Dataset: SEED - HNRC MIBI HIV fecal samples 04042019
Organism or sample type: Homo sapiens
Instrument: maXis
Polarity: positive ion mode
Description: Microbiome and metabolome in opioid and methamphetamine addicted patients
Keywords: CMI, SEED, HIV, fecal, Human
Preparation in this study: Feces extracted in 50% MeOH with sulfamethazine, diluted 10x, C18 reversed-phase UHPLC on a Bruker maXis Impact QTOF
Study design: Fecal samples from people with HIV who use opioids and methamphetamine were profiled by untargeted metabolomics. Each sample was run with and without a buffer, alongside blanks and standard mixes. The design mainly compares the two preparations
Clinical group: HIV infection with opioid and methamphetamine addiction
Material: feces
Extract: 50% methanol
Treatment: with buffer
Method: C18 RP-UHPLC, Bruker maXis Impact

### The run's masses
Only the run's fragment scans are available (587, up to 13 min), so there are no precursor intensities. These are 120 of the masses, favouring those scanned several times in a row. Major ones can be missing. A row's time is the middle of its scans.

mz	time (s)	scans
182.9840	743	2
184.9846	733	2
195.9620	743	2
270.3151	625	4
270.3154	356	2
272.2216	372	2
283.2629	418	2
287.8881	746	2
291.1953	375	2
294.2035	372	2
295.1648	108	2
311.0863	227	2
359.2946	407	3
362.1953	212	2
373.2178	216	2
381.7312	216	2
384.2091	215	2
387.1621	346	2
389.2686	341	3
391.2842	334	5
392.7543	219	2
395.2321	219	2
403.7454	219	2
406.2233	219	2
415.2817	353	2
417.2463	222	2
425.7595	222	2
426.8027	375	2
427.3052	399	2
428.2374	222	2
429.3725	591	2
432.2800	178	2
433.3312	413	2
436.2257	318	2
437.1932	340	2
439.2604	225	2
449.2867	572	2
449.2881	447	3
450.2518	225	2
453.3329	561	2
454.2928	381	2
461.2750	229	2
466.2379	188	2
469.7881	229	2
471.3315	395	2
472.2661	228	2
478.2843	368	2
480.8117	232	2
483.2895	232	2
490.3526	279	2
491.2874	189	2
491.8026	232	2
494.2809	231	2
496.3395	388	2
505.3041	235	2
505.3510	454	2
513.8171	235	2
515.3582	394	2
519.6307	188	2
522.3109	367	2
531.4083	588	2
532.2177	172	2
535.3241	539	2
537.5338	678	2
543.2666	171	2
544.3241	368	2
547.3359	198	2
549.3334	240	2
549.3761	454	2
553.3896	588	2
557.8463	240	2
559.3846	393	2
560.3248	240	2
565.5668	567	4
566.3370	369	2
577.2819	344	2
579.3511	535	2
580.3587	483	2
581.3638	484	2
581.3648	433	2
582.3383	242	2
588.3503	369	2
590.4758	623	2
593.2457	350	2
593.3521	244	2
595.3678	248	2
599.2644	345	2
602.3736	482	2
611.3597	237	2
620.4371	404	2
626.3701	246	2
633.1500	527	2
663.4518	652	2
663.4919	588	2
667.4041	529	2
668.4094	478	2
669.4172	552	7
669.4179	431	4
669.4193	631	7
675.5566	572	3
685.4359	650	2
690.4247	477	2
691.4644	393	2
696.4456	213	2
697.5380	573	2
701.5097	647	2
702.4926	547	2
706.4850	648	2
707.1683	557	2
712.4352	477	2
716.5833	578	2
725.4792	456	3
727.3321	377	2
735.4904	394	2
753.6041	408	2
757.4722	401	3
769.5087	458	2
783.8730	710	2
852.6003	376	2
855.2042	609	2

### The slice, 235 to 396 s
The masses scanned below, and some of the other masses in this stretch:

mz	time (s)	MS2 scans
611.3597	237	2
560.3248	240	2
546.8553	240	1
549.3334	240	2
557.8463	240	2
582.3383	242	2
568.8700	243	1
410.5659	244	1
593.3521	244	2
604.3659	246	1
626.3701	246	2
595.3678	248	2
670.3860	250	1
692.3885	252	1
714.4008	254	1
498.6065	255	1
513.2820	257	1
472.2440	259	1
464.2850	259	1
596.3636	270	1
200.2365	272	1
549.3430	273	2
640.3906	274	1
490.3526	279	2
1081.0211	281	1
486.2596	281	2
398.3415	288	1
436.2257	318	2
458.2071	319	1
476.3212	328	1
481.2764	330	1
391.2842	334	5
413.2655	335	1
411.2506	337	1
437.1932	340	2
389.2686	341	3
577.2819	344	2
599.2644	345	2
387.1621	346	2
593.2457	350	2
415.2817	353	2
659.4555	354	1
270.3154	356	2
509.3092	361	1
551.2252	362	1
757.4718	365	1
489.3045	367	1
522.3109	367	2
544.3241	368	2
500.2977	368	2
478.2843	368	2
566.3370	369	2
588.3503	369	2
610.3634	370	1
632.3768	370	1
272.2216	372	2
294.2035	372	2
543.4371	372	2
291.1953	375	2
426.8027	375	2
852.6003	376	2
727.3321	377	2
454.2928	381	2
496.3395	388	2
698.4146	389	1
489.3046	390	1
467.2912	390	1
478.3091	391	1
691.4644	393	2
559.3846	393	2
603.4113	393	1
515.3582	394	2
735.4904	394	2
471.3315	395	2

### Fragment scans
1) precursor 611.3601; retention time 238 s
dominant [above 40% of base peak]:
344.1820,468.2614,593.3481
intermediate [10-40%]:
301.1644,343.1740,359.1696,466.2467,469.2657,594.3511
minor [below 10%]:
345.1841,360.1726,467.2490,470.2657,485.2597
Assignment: Mass differences fit H2O to 593.3481. Formula candidates: C37H47N4O4+, score 0.11.

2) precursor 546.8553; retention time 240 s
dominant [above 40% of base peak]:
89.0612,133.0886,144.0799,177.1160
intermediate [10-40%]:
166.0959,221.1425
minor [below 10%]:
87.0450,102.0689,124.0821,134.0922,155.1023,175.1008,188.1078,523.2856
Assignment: Low-mass fragments fit 144.0799 C10H10N+, 87.0450 C4H7O2+.

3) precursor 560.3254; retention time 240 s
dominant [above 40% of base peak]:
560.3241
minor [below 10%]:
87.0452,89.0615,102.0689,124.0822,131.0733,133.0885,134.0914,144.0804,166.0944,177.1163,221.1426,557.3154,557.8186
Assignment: Low-mass fragments fit 144.0804 C10H10N+.

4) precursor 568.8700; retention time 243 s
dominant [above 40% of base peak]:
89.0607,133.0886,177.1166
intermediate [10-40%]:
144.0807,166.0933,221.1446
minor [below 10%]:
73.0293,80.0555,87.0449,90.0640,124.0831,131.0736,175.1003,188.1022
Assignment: Low-mass fragments fit 144.0807 C10H10N+, 87.0449 C4H7O2+, 73.0293 C3H5O2+.

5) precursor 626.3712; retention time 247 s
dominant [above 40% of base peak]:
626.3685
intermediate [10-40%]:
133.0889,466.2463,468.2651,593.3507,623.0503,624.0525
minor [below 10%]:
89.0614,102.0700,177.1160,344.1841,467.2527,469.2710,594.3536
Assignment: Unassigned.

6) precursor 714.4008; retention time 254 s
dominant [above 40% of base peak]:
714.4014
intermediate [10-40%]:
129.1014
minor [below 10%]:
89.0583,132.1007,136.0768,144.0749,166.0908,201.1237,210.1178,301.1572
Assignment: Low-mass fragments fit 144.0749 C5H10N3O2+, 89.0583 C4H9O2+. Commonly read as 89.0583 (polyethylene glycol unit), though other structures fit.

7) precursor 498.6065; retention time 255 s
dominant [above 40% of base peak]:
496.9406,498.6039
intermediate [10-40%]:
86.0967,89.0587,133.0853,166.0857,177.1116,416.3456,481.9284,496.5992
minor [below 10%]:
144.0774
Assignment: Low-mass fragments fit 89.0587 C4H9O2+, 86.0967 C5H12N+. Commonly read as 89.0587 (polyethylene glycol unit), 86.0967 (leucine or isoleucine immonium), though other structures fit.

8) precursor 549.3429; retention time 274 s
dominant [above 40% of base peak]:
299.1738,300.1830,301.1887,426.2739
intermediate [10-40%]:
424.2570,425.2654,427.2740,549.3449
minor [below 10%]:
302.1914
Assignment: Likely formula C32H44N4O4 ([M+H]+, ion C32H45N4O4+). This scan alone may not settle the call.
Fragment ions: 549.3449 = C32H45N4O4+ (precursor) | 427.2740 = C29H35N2O+ | 425.2654 = C27H37O4+ | 424.2570 = C25H34N3O3+ | 299.1738 = C18H23N2O2+

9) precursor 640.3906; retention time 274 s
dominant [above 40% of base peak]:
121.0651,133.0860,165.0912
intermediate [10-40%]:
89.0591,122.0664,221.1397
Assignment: Composition C30H58NO13+; not identified further.
Fragment ions: 165.0912 = C10H13O2+ | 133.0860 = C6H13O3+ | 121.0651 = C8H9O+ | 89.0591 = C4H9O2+

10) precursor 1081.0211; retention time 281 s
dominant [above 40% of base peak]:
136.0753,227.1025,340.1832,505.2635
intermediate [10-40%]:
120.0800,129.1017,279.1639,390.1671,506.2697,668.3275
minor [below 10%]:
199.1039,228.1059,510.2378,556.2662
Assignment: Low-mass fragments fit 120.0800 C8H10N+. Commonly read as 120.0800 (phenylalanine immonium), though other structures fit.

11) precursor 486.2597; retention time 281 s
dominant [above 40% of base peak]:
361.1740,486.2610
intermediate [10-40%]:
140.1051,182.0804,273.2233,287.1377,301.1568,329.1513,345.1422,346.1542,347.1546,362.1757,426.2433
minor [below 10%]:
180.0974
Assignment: Likely formula C26H35N3O6 ([M+H]+, ion C26H36N3O6+).
Fragment ions: 486.2610 = C26H36N3O6+ (precursor) | 361.1740 = C19H25N2O5+ | 345.1422 = C18H21N2O5+ | 329.1513 = C23H21O2+ | 287.1377 = C16H19N2O3+ | 182.0804 = C9H12NO3+ | 180.0974 = C5H14N3O4+ | 140.1051 = C8H14NO+

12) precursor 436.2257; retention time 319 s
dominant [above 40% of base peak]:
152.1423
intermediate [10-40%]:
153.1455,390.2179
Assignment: Fosinoprilat, O=C(O)C1CC(C2CCCCC2)CN1C(=O)CP(=O)(O)CCCCc1ccccc1; C23H34NO5P, [M+H]+. No standard was run.
Chance of each structure for C23H34NO5P [M+H]+: Fosinoprilat, O=C(O)C1CC(C2CCCCC2)CN1C(=O)CP(=O)(O)CCCCc1ccccc1 93% | something else 7%
Fragment ions: 390.2179 = C22H33NO3P+ | 152.1423 = C10H18N+

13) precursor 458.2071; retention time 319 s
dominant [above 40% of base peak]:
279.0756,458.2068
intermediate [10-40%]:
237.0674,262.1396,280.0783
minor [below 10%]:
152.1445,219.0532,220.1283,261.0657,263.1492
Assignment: Appears at about the same time as scan 12, and together they fit one molecule, C23H34NO5P, as [M+H]+ there and [M+Na]+ here. [M+Na]+ of C23H34NO5P, probably Fosinoprilat, O=C(O)C1CC(C2CCCCC2)CN1C(=O)CP(=O)(O)CCCCc1ccccc1.
Chance of each structure for C23H34NO5P [M+Na]+: Fosinoprilat, O=C(O)C1CC(C2CCCCC2)CN1C(=O)CP(=O)(O)CCCCc1ccccc1 87% | something else 13%
Fragment ions: 458.2068 = C23H34NNaO5P+ (precursor) | 220.1283 = C11H19NNaO2+

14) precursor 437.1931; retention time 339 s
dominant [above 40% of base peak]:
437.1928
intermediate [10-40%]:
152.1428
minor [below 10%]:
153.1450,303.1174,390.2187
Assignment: Tentative composition C24H30NaO6+. This scan alone may not settle the call.

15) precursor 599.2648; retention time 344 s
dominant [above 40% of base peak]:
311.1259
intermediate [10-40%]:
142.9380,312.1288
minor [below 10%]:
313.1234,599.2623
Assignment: Tentative composition C34H37N4O6+. What was isolated is the M+2 isotope of that ion.

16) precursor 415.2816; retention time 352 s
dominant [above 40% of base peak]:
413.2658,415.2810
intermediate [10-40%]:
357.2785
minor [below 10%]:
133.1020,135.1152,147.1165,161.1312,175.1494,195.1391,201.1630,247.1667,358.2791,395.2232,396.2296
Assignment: Composition C24H40NaO4+; not identified further.

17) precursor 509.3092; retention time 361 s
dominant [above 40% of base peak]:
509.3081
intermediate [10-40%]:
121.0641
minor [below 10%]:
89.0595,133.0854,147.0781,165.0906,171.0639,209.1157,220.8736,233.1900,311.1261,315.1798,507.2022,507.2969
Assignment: Likely formula C26H46O8 ([M+Na]+, ion C26H46NaO8+). This ion alone may not settle the call.
Fragment ions: 509.3081 = C26H46NaO8+ (precursor) | 315.1798 = C16H27O6+ | 233.1900 = C16H25O+ | 209.1157 = C12H17O3+ | 171.0639 = C8H11O4+ | 165.0906 = C10H13O2+ | 147.0781 = C8H12NaO+ | 133.0854 = C6H13O3+ | 121.0641 = C8H9O+ | 89.0595 = C4H9O2+

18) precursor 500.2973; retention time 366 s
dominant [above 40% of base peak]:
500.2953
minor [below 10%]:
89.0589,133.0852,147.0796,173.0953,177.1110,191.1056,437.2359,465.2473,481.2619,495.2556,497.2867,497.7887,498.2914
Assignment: Low-mass fragments fit 89.0589 C4H9O2+. Commonly read as 89.0589 (polyethylene glycol unit), though other structures fit.

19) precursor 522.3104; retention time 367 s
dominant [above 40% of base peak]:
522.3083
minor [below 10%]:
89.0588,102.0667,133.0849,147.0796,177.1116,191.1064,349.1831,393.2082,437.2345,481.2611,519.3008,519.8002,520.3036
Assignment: Low-mass fragments fit 89.0588 C4H9O2+. Commonly read as 89.0588 (polyethylene glycol unit), though other structures fit.

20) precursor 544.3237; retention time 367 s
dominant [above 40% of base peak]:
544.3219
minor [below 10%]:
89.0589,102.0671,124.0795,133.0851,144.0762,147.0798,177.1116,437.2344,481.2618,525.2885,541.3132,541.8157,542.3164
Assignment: Low-mass fragments fit 89.0589 C4H9O2+. Commonly read as 89.0589 (polyethylene glycol unit), though other structures fit.

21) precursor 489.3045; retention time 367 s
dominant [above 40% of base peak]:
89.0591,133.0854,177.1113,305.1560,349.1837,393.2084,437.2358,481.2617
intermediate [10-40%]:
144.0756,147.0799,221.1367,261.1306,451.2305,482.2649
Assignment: Tentative composition C25H45O9+. The call may need more than this one scan.
Fragment ions: 393.2084 = C18H33O9+ | 349.1837 = C16H29O8+ | 305.1560 = C14H25O7+ | 261.1306 = C12H21O6+ | 221.1367 = C10H21O5+ | 177.1113 = C8H17O4+ | 147.0799 = C10H11O+ | 133.0854 = C6H13O3+ | 89.0591 = C4H9O2+

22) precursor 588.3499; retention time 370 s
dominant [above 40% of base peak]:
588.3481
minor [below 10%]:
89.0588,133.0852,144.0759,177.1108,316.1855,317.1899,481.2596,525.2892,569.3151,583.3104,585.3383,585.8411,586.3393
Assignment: Low-mass fragments fit 89.0588 C4H9O2+. Commonly read as 89.0588 (polyethylene glycol unit), though other structures fit. Formula candidates: C26H55NO11P+, score 0.09.

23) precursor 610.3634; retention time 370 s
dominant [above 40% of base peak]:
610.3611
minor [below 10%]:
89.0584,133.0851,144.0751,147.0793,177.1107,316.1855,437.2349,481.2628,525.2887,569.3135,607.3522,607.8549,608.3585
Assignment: Low-mass fragments fit 144.0751 C5H10N3O2+, 89.0584 C4H9O2+. Commonly read as 89.0584 (polyethylene glycol unit), though other structures fit.

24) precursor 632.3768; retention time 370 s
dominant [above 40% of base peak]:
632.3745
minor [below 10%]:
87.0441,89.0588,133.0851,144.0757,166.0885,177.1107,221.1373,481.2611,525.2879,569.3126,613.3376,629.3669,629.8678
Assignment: Low-mass fragments fit 89.0588 C4H9O2+, 87.0441 C4H7O2+. Commonly read as 89.0588 (polyethylene glycol unit), though other structures fit.

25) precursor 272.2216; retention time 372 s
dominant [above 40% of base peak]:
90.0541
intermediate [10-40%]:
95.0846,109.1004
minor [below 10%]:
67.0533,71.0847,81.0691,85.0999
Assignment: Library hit: CCCCCCCCCCCC(=O)NC(C)C(=O)O; C15H29NO3; [M+H]+. The spectrum does not separate it from N-Dodecanoyl-N-methylglycine.
Fragment ions: 109.1004 = C8H13+ | 95.0846 = C7H11+ | 90.0541 = C3H8NO2+ | 85.0999 = C6H13+ | 81.0691 = C6H9+

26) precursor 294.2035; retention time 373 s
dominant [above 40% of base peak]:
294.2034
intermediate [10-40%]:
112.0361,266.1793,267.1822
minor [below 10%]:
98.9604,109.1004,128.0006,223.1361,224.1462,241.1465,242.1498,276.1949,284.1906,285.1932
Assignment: Comes out with scan 25, and the two masses fit one molecule, C15H29NO3, as [M+H]+ there and [M+Na]+ here. Without that clue: [M+Na]+ of C15H29NO3; probably N-Dodecanoyl-N-methylglycine, CCCCCCCCCCCC(=O)N(C)CC(=O)O or a near isomer.

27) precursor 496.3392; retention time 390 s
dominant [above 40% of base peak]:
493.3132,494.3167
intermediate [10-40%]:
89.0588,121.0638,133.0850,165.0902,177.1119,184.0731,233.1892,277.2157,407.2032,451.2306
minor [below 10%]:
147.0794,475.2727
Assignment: Tentative composition C24H51NO7P+. Likely class: Glycerophospholipids.
Fragment ions: 233.1892 = C16H25O+ | 165.0902 = C10H13O2+ | 147.0794 = C10H11O+ | 121.0638 = C8H9O+

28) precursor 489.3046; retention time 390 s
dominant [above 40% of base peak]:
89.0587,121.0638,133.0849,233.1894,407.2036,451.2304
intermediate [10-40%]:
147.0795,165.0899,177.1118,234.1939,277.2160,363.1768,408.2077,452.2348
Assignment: Tentative composition C25H45O9+. The call may need more than this one scan.
Fragment ions: 277.2160 = C18H29O2+ | 233.1894 = C16H25O+ | 177.1118 = C8H17O4+ | 165.0899 = C10H13O2+ | 147.0795 = C10H11O+ | 133.0849 = C6H13O3+ | 121.0638 = C8H9O+ | 89.0587 = C4H9O2+

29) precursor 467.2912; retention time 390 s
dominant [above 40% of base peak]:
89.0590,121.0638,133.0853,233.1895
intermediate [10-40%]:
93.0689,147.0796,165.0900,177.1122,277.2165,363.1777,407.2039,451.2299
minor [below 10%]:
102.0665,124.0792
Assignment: Low-mass fragments fit 89.0590 C4H9O2+. Commonly read as 89.0590 (polyethylene glycol unit), though other structures fit.

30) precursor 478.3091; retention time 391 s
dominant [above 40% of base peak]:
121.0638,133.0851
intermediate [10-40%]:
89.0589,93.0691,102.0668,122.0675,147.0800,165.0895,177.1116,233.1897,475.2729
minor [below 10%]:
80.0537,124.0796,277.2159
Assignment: Low-mass fragments fit 89.0589 C4H9O2+. Commonly read as 89.0589 (polyethylene glycol unit), though other structures fit.

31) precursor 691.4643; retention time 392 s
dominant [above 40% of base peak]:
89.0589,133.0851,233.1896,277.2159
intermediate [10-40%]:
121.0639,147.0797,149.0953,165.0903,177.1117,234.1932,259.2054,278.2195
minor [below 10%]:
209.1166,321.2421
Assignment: Composition C36H67O12+; not identified further.
Fragment ions: 321.2421 = C20H33O3+ | 277.2159 = C18H29O2+ | 259.2054 = C18H27O+ | 233.1896 = C16H25O+ | 209.1166 = C12H17O3+ | 177.1117 = C8H17O4+ | 165.0903 = C10H13O2+ | 149.0953 = C10H13O+ | 147.0797 = C10H11O+ | 133.0851 = C6H13O3+ | 121.0639 = C8H9O+ | 89.0589 = C4H9O2+

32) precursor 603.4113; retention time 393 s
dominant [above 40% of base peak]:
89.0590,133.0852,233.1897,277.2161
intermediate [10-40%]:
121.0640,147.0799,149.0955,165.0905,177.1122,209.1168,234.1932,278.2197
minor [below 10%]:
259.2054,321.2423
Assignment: Tentatively Igepal CA, CC(C)(C)CC(C)(C)c1ccc(OCCOCCOCCOCCOCCOCCOCCOCCOCCO)cc1 (C32H58O10, [M+H]+). Likely class: Benzene and substituted derivatives.
Chance of each structure for C32H58O10 [M+H]+: Igepal CA, CC(C)(C)CC(C)(C)c1ccc(OCCOCCOCCOCCOCCOCCOCCOCCOCCO)cc1 54% | something else 46%
Fragment ions: 321.2423 = C20H33O3+ | 277.2161 = C18H29O2+ | 259.2054 = C18H27O+ | 233.1897 = C16H25O+ | 209.1168 = C12H17O3+ | 177.1122 = C8H17O4+ | 165.0905 = C10H13O2+ | 149.0955 = C10H13O+ | 147.0799 = C10H11O+ | 133.0852 = C6H13O3+ | 121.0640 = C8H9O+ | 89.0590 = C4H9O2+

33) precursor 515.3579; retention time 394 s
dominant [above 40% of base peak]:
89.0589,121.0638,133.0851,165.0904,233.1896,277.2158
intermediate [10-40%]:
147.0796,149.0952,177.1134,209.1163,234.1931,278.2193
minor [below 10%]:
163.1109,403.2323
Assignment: Tentatively CC(C)(C)CC(C)(C)c1ccc(OCCOCCOCCOCCOCCOCCOCCO)cc1 (C28H50O8, [M+H]+).
Chance of each structure for C28H50O8 [M+H]+: CC(C)(C)CC(C)(C)c1ccc(OCCOCCOCCOCCOCCOCCOCCO)cc1 65% | CCCCCCCCc1ccc(OCCOCCOCCOCCOCCOCCOCCO)cc1 3% | something else 32%
Fragment ions: 403.2323 = C20H35O8+ | 277.2158 = C18H29O2+ | 233.1896 = C16H25O+ | 209.1163 = C12H17O3+ | 165.0904 = C10H13O2+ | 163.1109 = C11H15O+ | 149.0952 = C10H13O+ | 147.0796 = C10H11O+ | 121.0638 = C8H9O+

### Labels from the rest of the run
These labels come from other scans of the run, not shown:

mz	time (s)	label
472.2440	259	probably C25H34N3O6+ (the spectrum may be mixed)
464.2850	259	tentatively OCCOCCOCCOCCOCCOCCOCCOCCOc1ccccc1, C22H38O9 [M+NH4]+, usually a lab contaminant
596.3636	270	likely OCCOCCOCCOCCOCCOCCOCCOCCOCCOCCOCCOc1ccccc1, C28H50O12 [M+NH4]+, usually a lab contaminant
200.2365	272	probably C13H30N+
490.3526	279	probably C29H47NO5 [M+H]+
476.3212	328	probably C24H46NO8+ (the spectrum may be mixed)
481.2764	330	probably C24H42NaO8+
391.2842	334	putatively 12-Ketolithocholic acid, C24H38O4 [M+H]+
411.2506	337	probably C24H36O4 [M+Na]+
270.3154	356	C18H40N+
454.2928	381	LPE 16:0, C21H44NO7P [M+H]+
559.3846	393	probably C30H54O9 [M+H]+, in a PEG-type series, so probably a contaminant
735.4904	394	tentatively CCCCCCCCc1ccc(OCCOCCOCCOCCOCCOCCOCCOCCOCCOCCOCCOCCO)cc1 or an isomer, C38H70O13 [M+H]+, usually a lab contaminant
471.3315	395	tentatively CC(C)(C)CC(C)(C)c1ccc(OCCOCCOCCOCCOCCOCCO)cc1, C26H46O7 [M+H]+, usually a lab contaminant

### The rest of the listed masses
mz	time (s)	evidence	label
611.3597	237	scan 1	unlabelled
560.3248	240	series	likely an ethoxylated polymer, one of a series with steps of C2H4O
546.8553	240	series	likely an ethoxylated polymer, one of a series with steps of C2H4O
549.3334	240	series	likely an ethoxylated polymer, one of a series with steps of C2H4O
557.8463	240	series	likely an ethoxylated polymer, one of a series with steps of C2H4O
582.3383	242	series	likely an ethoxylated polymer, one of a series with steps of C2H4O
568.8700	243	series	likely an ethoxylated polymer, one of a series with steps of C2H4O
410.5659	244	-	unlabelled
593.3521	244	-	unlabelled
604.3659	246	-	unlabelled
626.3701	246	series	likely an ethoxylated polymer, one of a series with steps of C2H4O
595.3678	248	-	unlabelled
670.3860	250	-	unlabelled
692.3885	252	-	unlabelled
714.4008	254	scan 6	unlabelled
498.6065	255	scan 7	unlabelled
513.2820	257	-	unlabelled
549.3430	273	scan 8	probably C32H44N4O4 [M+H]+
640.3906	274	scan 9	C30H58NO13+, in a PEG-type series, so probably a contaminant
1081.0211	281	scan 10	unlabelled
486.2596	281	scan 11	probably C26H35N3O6 [M+H]+
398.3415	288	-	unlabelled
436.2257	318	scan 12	Fosinoprilat, C23H34NO5P [M+H]+
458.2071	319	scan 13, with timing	probably [M+Na]+ of the molecule that gives 436.2257 (Fosinoprilat)
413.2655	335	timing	probably [M+Na]+ of the molecule that gives 391.2842 (putatively 12-Ketolithocholic acid)
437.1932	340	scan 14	tentatively C24H30NaO6+
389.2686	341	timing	probably [M+H]+ of the molecule that gives 411.2506 (C24H36O4)
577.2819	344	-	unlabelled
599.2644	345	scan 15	perhaps an isotope peak of C34H37N4O6+
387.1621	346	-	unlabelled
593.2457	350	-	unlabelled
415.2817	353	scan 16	probably C24H40NaO4+
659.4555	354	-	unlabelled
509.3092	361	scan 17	probably C26H46O8 [M+Na]+
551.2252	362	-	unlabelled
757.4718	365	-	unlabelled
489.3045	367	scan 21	tentatively C25H45O9+
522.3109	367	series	likely an ethoxylated polymer, one of a series with steps of C2H4O
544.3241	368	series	likely an ethoxylated polymer, one of a series with steps of C2H4O
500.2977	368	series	likely an ethoxylated polymer, one of a series with steps of C2H4O
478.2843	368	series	likely an ethoxylated polymer, one of a series with steps of C2H4O
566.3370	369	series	likely an ethoxylated polymer, one of a series with steps of C2H4O
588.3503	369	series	likely an ethoxylated polymer, one of a series with steps of C2H4O
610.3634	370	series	likely an ethoxylated polymer, one of a series with steps of C2H4O
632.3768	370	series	likely an ethoxylated polymer, one of a series with steps of C2H4O
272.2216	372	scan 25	putatively CCCCCCCCCCCC(=O)NC(C)C(=O)O or an isomer, C15H29NO3 [M+H]+
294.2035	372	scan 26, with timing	likely N-Dodecanoyl-N-methylglycine or an isomer, C15H29NO3 [M+Na]+, usually a lab contaminant, though it may just be [M+Na]+ of the molecule that gives 272.2216 (putatively CCCCCCCCCCCC(=O)NC(C)C(=O)O or an isomer)
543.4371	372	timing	probably [2M+H]+ of the molecule that gives 272.2216 (putatively CCCCCCCCCCCC(=O)NC(C)C(=O)O or an isomer)
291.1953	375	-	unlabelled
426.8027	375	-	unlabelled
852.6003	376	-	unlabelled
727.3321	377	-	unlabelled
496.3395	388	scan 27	tentatively C24H51NO7P+
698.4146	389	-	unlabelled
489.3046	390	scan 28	tentatively C25H45O9+
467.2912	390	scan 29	unlabelled
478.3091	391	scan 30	unlabelled
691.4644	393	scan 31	C36H67O12+
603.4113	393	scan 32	tentatively Igepal CA, C32H58O10 [M+H]+, usually a lab contaminant
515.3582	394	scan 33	tentatively CC(C)(C)CC(C)(C)c1ccc(OCCOCCOCCOCCOCCOCCOCCO)cc1, C28H50O8 [M+H]+, usually a lab contaminant

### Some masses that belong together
- At 318 s, 2 masses probably come from one molecule, Fosinoprilat (C23H34NO5P): 436.2257 [M+H]+ and 458.2071 [M+Na]+.
- At 334 s, 2 masses probably come from one molecule, putatively 12-Ketolithocholic acid (C24H38O4): 391.2842 [M+H]+ and 413.2655 [M+Na]+.
- At 337 s, 2 masses probably come from one molecule, C24H36O4: 411.2506 [M+Na]+ and 389.2686 [M+H]+.
- At 372 s, 2 masses probably come from one molecule, putatively CCCCCCCCCCCC(=O)NC(C)C(=O)O or an isomer (C15H29NO3): 272.2216 [M+H]+ and 543.4371 [2M+H]+.